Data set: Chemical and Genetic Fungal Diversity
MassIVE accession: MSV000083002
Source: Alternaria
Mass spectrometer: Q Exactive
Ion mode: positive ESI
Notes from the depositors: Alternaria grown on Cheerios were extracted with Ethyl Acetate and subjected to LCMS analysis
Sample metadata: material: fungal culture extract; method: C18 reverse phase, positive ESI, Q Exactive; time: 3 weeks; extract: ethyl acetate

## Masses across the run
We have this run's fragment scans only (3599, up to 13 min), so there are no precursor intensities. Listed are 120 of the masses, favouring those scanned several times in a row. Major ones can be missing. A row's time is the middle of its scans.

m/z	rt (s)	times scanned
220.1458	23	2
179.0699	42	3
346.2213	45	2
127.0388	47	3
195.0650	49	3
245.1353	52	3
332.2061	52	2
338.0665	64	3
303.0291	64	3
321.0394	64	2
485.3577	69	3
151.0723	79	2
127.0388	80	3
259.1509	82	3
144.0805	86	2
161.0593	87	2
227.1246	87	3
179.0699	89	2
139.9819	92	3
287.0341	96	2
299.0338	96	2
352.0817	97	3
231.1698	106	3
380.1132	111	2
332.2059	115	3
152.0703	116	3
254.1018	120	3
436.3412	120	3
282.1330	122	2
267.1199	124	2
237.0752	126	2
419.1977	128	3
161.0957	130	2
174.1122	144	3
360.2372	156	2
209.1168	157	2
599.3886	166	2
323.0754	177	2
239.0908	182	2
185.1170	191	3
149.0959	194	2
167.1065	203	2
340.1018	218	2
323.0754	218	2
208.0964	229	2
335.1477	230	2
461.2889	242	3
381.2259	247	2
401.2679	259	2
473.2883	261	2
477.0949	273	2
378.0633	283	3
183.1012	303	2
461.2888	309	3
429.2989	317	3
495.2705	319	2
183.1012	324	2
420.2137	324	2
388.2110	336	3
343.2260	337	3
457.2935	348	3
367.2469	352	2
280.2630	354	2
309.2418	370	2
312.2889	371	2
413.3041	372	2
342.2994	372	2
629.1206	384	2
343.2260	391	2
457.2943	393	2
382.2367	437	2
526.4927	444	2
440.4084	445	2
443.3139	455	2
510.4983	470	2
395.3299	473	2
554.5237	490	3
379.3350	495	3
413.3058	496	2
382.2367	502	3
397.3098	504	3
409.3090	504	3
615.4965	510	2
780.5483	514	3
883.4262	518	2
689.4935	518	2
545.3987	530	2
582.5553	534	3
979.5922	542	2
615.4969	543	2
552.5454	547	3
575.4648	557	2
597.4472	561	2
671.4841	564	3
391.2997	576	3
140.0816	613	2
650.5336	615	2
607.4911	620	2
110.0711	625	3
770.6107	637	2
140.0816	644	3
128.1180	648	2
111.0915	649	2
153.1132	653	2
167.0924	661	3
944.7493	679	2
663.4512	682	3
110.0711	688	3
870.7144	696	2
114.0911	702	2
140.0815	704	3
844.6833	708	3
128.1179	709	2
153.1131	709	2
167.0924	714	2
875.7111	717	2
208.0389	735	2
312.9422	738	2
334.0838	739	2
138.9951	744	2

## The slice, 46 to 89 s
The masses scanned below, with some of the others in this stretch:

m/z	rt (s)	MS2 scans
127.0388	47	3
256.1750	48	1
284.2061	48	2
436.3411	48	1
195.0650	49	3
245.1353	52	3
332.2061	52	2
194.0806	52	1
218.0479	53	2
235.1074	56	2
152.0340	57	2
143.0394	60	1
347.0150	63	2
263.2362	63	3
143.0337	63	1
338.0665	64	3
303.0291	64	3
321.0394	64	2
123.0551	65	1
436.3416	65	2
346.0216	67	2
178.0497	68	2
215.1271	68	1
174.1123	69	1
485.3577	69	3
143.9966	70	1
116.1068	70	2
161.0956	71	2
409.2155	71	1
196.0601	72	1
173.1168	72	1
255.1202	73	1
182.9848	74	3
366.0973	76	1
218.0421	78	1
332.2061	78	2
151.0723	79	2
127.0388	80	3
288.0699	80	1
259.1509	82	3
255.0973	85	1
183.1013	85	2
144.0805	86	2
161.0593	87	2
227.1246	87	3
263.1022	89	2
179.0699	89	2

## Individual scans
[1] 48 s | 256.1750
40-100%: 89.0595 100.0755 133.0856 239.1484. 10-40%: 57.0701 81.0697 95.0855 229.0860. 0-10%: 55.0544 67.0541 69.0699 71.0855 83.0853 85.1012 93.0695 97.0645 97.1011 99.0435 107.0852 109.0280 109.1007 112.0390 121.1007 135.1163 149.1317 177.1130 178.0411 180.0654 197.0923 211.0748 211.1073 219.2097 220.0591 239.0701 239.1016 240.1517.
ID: Composition C10H26NO6+; not identified further.
Fragment ions:
  239.1484: C10H23O6+ (loss of NH3)
  133.0856: C6H13O3+
  109.1007: C8H13+
  109.0280: C6H5O2+
  107.0852: C8H11+
  99.0435: C5H7O2+
  97.1011: C7H13+
  97.0645: C6H9O+
  95.0855: C7H11+
  93.0695: C7H9+
  89.0595: C4H9O2+
  85.1012: C6H13+
  83.0853: C6H11+
  81.0697: C6H9+
  71.0855: C5H11+
  69.0699: C5H9+
  67.0541: C5H7+
  57.0701: C4H9+
  55.0544: C4H7+

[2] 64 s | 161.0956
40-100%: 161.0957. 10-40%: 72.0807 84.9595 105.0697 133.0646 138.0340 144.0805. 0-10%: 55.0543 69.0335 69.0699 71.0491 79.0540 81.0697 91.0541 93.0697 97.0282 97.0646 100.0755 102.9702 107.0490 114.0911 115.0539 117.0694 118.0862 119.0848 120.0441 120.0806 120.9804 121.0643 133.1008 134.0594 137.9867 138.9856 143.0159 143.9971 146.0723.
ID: Mass differences fit CO to 133.1008, C2H4 to 133.0646, C2H2O to 119.0848. Low-mass fragments fit 133.1008 C10H13+, 121.0643 C8H9O+, 120.0806 C8H10N+, 117.0694 C9H9+, 115.0539 C9H7+, 107.0490 C7H7O+, 105.0697 C8H9+, 93.0697 C7H9+, 91.0541 C7H7+, 81.0697 C6H9+, 79.0540 C6H7+, 71.0491 C4H7O+, 69.0699 C5H9+, 69.0335 C4H5O+, 55.0543 C4H7+. Often a marker: 120.0806 (phenylalanine immonium), 91.0541 (benzyl or tropylium); isomers are possible.

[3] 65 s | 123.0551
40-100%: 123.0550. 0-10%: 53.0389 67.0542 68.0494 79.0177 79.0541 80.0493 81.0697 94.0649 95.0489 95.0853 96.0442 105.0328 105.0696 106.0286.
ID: Composition C6H7N2O+; not identified further.

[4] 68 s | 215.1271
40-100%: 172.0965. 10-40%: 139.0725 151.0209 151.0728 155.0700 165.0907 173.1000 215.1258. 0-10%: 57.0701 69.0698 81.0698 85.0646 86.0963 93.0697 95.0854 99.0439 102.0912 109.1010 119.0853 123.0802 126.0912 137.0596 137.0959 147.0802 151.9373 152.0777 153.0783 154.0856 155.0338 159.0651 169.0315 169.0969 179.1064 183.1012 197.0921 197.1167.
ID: C11H19O4+; most likely C11H18O4 as [M+H]+. No structure assigned. Much of the strong signal is not assigned to this ion.

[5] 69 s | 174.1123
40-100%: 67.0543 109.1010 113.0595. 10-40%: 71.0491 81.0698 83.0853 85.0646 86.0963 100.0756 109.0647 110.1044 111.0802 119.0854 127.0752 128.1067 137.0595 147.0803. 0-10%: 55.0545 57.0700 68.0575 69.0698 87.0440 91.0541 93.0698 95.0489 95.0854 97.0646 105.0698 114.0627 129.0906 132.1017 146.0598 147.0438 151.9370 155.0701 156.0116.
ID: Composition C8H16NO3+; not identified further.
Fragment ions:
  132.1017: C6H14NO2+ (loss of C2H2O)
  129.0906: C7H13O2+ (loss of CH3NO)
  128.1067: C7H14NO+ (loss of CH2O2)
  127.0752: C7H11O2+ (loss of CH5NO)
  113.0595: C6H9O2+ (loss of C2H7NO)
  111.0802: C7H11O+ (loss of CH5NO2)
  109.0647: C7H9O+
  100.0756: C5H10NO+ (loss of C3H6O2)
  97.0646: C6H9O+ (loss of C2H7NO2)
  95.0854: C7H11+ (loss of CH5NO3)
  95.0489: C6H7O+
  93.0698: C7H9+
  91.0541: C7H7+
  87.0440: C4H7O2+ (loss of C4H9NO)
  86.0963: C5H12N+ (loss of C3H4O3)
  85.0646: C5H9O+ (loss of C3H7NO2)
  83.0853: C6H11+ (loss of C2H5NO3)
  81.0698: C6H9+ (loss of C2H7NO3)
  71.0491: C4H7O+
  69.0698: C5H9+
  67.0543: C5H7+
  57.0700: C4H9+
  55.0545: C4H7+

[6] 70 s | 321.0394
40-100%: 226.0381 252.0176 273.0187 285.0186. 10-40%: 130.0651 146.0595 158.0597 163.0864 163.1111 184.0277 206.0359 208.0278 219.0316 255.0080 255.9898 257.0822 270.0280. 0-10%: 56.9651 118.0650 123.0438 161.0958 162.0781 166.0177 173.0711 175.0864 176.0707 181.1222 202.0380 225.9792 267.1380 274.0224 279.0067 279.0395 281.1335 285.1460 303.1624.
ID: Tentatively NC(=O)c1ccc(C(O)C(CO)NC(=O)C(Cl)Cl)cc1 or a related isomer (C12H14Cl2N2O4, [M+H]+).
Candidates for C12H14Cl2N2O4 [M+H]+, with the chance of each:
  NC(=O)c1ccc(C(O)C(CO)NC(=O)C(Cl)Cl)cc1 (0.36)
  O=CNc1ccc(C(O)C(CO)NC(=O)C(Cl)Cl)cc1 (in silico) (0.03)
  none of these (0.61)
Fragment ions:
  285.0186: C12H11Cl2N2O2+ (loss of 2 H2O)
  273.0187: C11H11Cl2N2O2+ (loss of CH4O2)
  255.0080: C11H9Cl2N2O+
  252.0176: C9H12Cl2NO3+ (loss of C3H3NO)
  226.0381: C11H11ClO3+•
  219.0316: C11H8ClN2O+
  208.0278: C8H12Cl2NO+
  206.0359: C11H9ClNO+
  184.0277: C9H9ClO2+•
  176.0707: C10H10NO2+
  175.0864: C10H11N2O+
  173.0711: C10H9N2O+
  166.0177: C6H10Cl2N+
  163.1111: C11H15O+
  163.0864: C9H11N2O+
  161.0958: C11H13O+
  158.0597: C10H8NO+
  146.0595: C9H8NO+
  130.0651: C9H8N+
  123.0438: C7H7O2+
  118.0650: C8H8N+

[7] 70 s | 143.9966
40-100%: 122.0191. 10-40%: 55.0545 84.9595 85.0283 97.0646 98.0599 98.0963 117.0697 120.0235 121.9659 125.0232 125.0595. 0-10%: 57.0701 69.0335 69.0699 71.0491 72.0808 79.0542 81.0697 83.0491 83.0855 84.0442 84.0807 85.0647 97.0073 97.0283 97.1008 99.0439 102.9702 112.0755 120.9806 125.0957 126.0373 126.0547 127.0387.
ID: Low-mass fragments fit 97.0283 C5H5O2+, 69.0335 C4H5O+.

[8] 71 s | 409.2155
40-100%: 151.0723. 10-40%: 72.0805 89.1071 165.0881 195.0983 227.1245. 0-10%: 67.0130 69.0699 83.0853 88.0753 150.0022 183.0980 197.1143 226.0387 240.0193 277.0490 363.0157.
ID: Low-mass fragments fit 89.1071 C4H13N2+, 72.0805 C4H10N+.

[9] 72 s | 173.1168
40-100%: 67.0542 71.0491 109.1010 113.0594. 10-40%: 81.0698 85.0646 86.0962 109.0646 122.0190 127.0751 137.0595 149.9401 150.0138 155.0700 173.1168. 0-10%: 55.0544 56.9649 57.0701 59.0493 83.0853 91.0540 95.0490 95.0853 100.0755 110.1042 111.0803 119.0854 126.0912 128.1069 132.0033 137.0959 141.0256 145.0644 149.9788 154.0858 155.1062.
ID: Mass differences fit C2H6O to 127.0751, CH2O2 + H2O to 109.1010. Low-mass fragments fit 155.1062 C9H15O2+, 128.1069 C7H14NO+, 127.0751 C7H11O2+, 126.0912 C7H12NO+, 113.0594 C6H9O2+, 109.1010 C8H13+, 95.0853 C7H11+, 85.0646 C5H9O+, 83.0853 C6H11+, 81.0698 C6H9+, 71.0491 C4H7O+, 67.0542 C5H7+, 59.0493 C3H7O+, 57.0701 C4H9+.

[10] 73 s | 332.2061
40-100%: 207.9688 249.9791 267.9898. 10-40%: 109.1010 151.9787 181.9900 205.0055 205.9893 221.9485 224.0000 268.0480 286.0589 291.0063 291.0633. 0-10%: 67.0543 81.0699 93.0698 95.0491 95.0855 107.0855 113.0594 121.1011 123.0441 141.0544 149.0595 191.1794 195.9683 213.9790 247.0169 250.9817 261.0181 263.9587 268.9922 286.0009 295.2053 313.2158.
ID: Ion formula probably C16H30NO6+. This scan alone may not settle the call. Much of the strong signal is not assigned to this ion.

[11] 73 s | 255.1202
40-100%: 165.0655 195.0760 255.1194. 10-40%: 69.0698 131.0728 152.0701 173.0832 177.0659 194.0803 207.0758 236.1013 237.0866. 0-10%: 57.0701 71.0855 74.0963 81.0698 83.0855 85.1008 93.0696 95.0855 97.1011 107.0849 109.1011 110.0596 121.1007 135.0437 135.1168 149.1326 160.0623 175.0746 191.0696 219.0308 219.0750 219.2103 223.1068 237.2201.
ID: Low-mass fragments fit 110.0596 C6H8NO+, 109.1011 C8H13+, 107.0849 C8H11+, 97.1011 C7H13+, 95.0855 C7H11+, 93.0696 C7H9+, 85.1008 C6H13+, 83.0855 C6H11+, 81.0698 C6H9+, 74.0963 C4H12N+, 71.0855 C5H11+, 69.0698 C5H9+, 57.0701 C4H9+.

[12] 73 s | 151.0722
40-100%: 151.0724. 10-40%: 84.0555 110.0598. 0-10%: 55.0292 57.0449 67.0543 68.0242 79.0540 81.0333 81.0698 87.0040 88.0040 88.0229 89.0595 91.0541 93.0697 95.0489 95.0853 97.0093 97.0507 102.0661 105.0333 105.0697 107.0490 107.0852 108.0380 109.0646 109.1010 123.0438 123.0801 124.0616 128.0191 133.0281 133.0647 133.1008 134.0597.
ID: Ion formula probably C7H12NaO2+. This ion alone may not settle the call.

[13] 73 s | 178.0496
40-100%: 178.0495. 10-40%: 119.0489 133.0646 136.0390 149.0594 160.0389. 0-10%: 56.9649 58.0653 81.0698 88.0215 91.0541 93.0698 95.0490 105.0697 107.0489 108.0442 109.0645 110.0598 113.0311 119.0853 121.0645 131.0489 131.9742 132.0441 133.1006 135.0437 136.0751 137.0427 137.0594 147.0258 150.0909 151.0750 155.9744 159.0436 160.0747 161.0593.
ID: C9H8NO3+; most likely C9H7NO3 as [M+H]+. No structure assigned.
Candidates for C9H7NO3 [M+H]+, with the chance of each:
  4,6-dihydroxy-1H-quinolin-2-one, O=c1cc(O)c2cc(O)ccc2[nH]1 (0.12)
  none of these (0.88)
Fragment ions:
  178.0495: C9H8NO3+ precursor
  160.0389: C9H6NO2+ (loss of H2O)
  136.0390: C7H6NO2+ (loss of C2H2O)
  135.0437: C8H7O2+ (loss of HNCO)
  132.0441: C8H6NO+ (loss of CH2O2)
  119.0489: C8H7O+ (loss of CHNO2)
  108.0442: C6H6NO+ (loss of C3H2O2)
  107.0489: C7H7O+ (loss of C2HNO2)
  95.0490: C6H7O+ (loss of C3HNO2)
  91.0541: C7H7+ (loss of C2HNO3)

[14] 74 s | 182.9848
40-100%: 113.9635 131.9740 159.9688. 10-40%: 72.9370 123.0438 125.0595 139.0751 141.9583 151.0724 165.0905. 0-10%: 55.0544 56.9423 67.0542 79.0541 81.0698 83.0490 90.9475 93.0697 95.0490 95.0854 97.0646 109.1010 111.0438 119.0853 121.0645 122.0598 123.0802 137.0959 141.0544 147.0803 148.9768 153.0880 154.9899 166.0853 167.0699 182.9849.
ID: Reads as iron adduct ion (FeC5H7N2O2+). This scan alone may not settle the call.

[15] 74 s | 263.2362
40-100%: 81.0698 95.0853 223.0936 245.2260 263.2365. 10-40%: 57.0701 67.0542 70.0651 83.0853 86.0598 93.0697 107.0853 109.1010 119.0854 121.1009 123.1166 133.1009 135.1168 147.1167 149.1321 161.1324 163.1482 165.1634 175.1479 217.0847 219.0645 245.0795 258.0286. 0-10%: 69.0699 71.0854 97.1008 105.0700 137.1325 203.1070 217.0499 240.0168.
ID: Mass differences fit H2O to 245.2260. Low-mass fragments fit 165.1634 C12H21+, 163.1482 C12H19+, 161.1324 C12H17+, 149.1321 C11H17+, 147.1167 C11H15+, 137.1325 C10H17+, 135.1168 C10H15+, 133.1009 C10H13+, 123.1166 C9H15+, 119.0854 C9H11+, 109.1010 C8H13+, 107.0853 C8H11+, 105.0700 C8H9+, 97.1008 C7H13+, 95.0853 C7H11+, 93.0697 C7H9+, 83.0853 C6H11+, 81.0698 C6H9+, 71.0854 C5H11+, 69.0699 C5H9+, 67.0542 C5H7+, 57.0701 C4H9+.

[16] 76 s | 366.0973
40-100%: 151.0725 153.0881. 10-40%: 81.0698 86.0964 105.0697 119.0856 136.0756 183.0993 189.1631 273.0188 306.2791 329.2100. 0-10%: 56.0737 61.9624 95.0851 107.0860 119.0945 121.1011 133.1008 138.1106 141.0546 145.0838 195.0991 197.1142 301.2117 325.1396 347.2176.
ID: Tentative formulas, best first: C15H21NNaO6S+, score 0.13. Low-mass fragments fit 141.0546 C7H9O3+, 136.0756 C8H10NO+, 133.1008 C10H13+, 119.0856 C9H11+, 105.0697 C8H9+, 95.0851 C7H11+, 86.0964 C5H12N+, 81.0698 C6H9+. Often a marker: 136.0756 (tyrosine immonium), 86.0964 (leucine or isoleucine immonium); isomers are possible.

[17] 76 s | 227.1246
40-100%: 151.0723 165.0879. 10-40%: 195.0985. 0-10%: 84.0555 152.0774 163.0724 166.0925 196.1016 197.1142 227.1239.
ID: Tentative formulas, best first: C10H20NaO4+, score 0.09. Mass differences fit CH4O to 195.0985.

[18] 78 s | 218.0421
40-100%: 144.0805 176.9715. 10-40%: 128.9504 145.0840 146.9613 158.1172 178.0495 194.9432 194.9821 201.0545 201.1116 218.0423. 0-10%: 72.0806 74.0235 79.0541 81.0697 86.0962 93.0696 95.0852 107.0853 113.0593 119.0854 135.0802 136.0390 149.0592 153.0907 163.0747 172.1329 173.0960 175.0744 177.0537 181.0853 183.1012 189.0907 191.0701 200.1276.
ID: C9H9NNaO4+; most likely C9H9NO4 as [M+Na]+. No structure assigned. Much of the strong signal is not assigned to this ion.

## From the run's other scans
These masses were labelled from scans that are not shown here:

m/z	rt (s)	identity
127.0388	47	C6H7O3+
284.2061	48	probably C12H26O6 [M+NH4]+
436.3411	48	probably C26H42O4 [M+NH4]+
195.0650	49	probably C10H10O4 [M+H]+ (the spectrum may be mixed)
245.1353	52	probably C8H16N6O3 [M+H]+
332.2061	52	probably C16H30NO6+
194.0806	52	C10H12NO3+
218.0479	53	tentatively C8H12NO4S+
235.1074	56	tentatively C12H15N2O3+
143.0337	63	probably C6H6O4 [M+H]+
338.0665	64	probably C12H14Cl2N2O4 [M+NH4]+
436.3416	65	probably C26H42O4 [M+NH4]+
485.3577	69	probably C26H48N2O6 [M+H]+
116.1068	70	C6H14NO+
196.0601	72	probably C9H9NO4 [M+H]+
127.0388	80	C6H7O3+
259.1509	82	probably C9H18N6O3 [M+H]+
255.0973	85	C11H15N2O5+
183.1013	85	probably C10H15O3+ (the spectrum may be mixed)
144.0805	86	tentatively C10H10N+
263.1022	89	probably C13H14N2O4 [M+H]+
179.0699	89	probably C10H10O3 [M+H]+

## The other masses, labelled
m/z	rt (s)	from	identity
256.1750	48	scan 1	C10H26NO6+
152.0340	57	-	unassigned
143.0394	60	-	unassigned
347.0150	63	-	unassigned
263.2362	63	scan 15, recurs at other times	unassigned (perhaps background, or a peak's tail)
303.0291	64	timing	probably [M+H-H2O]+ of the molecule that gives 321.0394 (tentatively NC(=O)c1ccc(C(O)C(CO)NC(=O)C(Cl)Cl)cc1 or an isomer)
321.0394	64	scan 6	tentatively NC(=O)c1ccc(C(O)C(CO)NC(=O)C(Cl)Cl)cc1 or an isomer, C12H14Cl2N2O4 [M+H]+
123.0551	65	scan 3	probably C6H7N2O+
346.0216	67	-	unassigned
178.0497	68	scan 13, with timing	probably [M+H-H2O]+ of the molecule that gives 196.0601 (C9H9NO4)
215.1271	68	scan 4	probably C11H18O4 [M+H]+ (the spectrum may be mixed)
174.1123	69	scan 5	C8H16NO3+
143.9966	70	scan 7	unassigned
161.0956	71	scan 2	unassigned
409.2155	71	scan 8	unassigned
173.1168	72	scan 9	unassigned
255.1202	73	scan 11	unassigned
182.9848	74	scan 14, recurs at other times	probably an iron adduct ion (perhaps background, or a peak's tail)
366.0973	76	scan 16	unassigned
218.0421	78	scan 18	probably C9H9NO4 [M+Na]+ (the spectrum may be mixed)
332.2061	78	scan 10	tentatively C16H30NO6+ (the spectrum may be mixed)
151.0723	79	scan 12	tentatively C7H12NaO2+
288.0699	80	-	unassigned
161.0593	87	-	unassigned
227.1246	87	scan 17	unassigned

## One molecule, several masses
- At 64 s, 2 masses probably come from one molecule, tentatively NC(=O)c1ccc(C(O)C(CO)NC(=O)C(Cl)Cl)cc1 or an isomer (C12H14Cl2N2O4): 321.0394 [M+H]+ and 303.0291 [M+H-H2O]+.
- At 72 s, 2 masses probably come from one molecule, C9H9NO4: 196.0601 [M+H]+ and 178.0497 [M+H-H2O]+.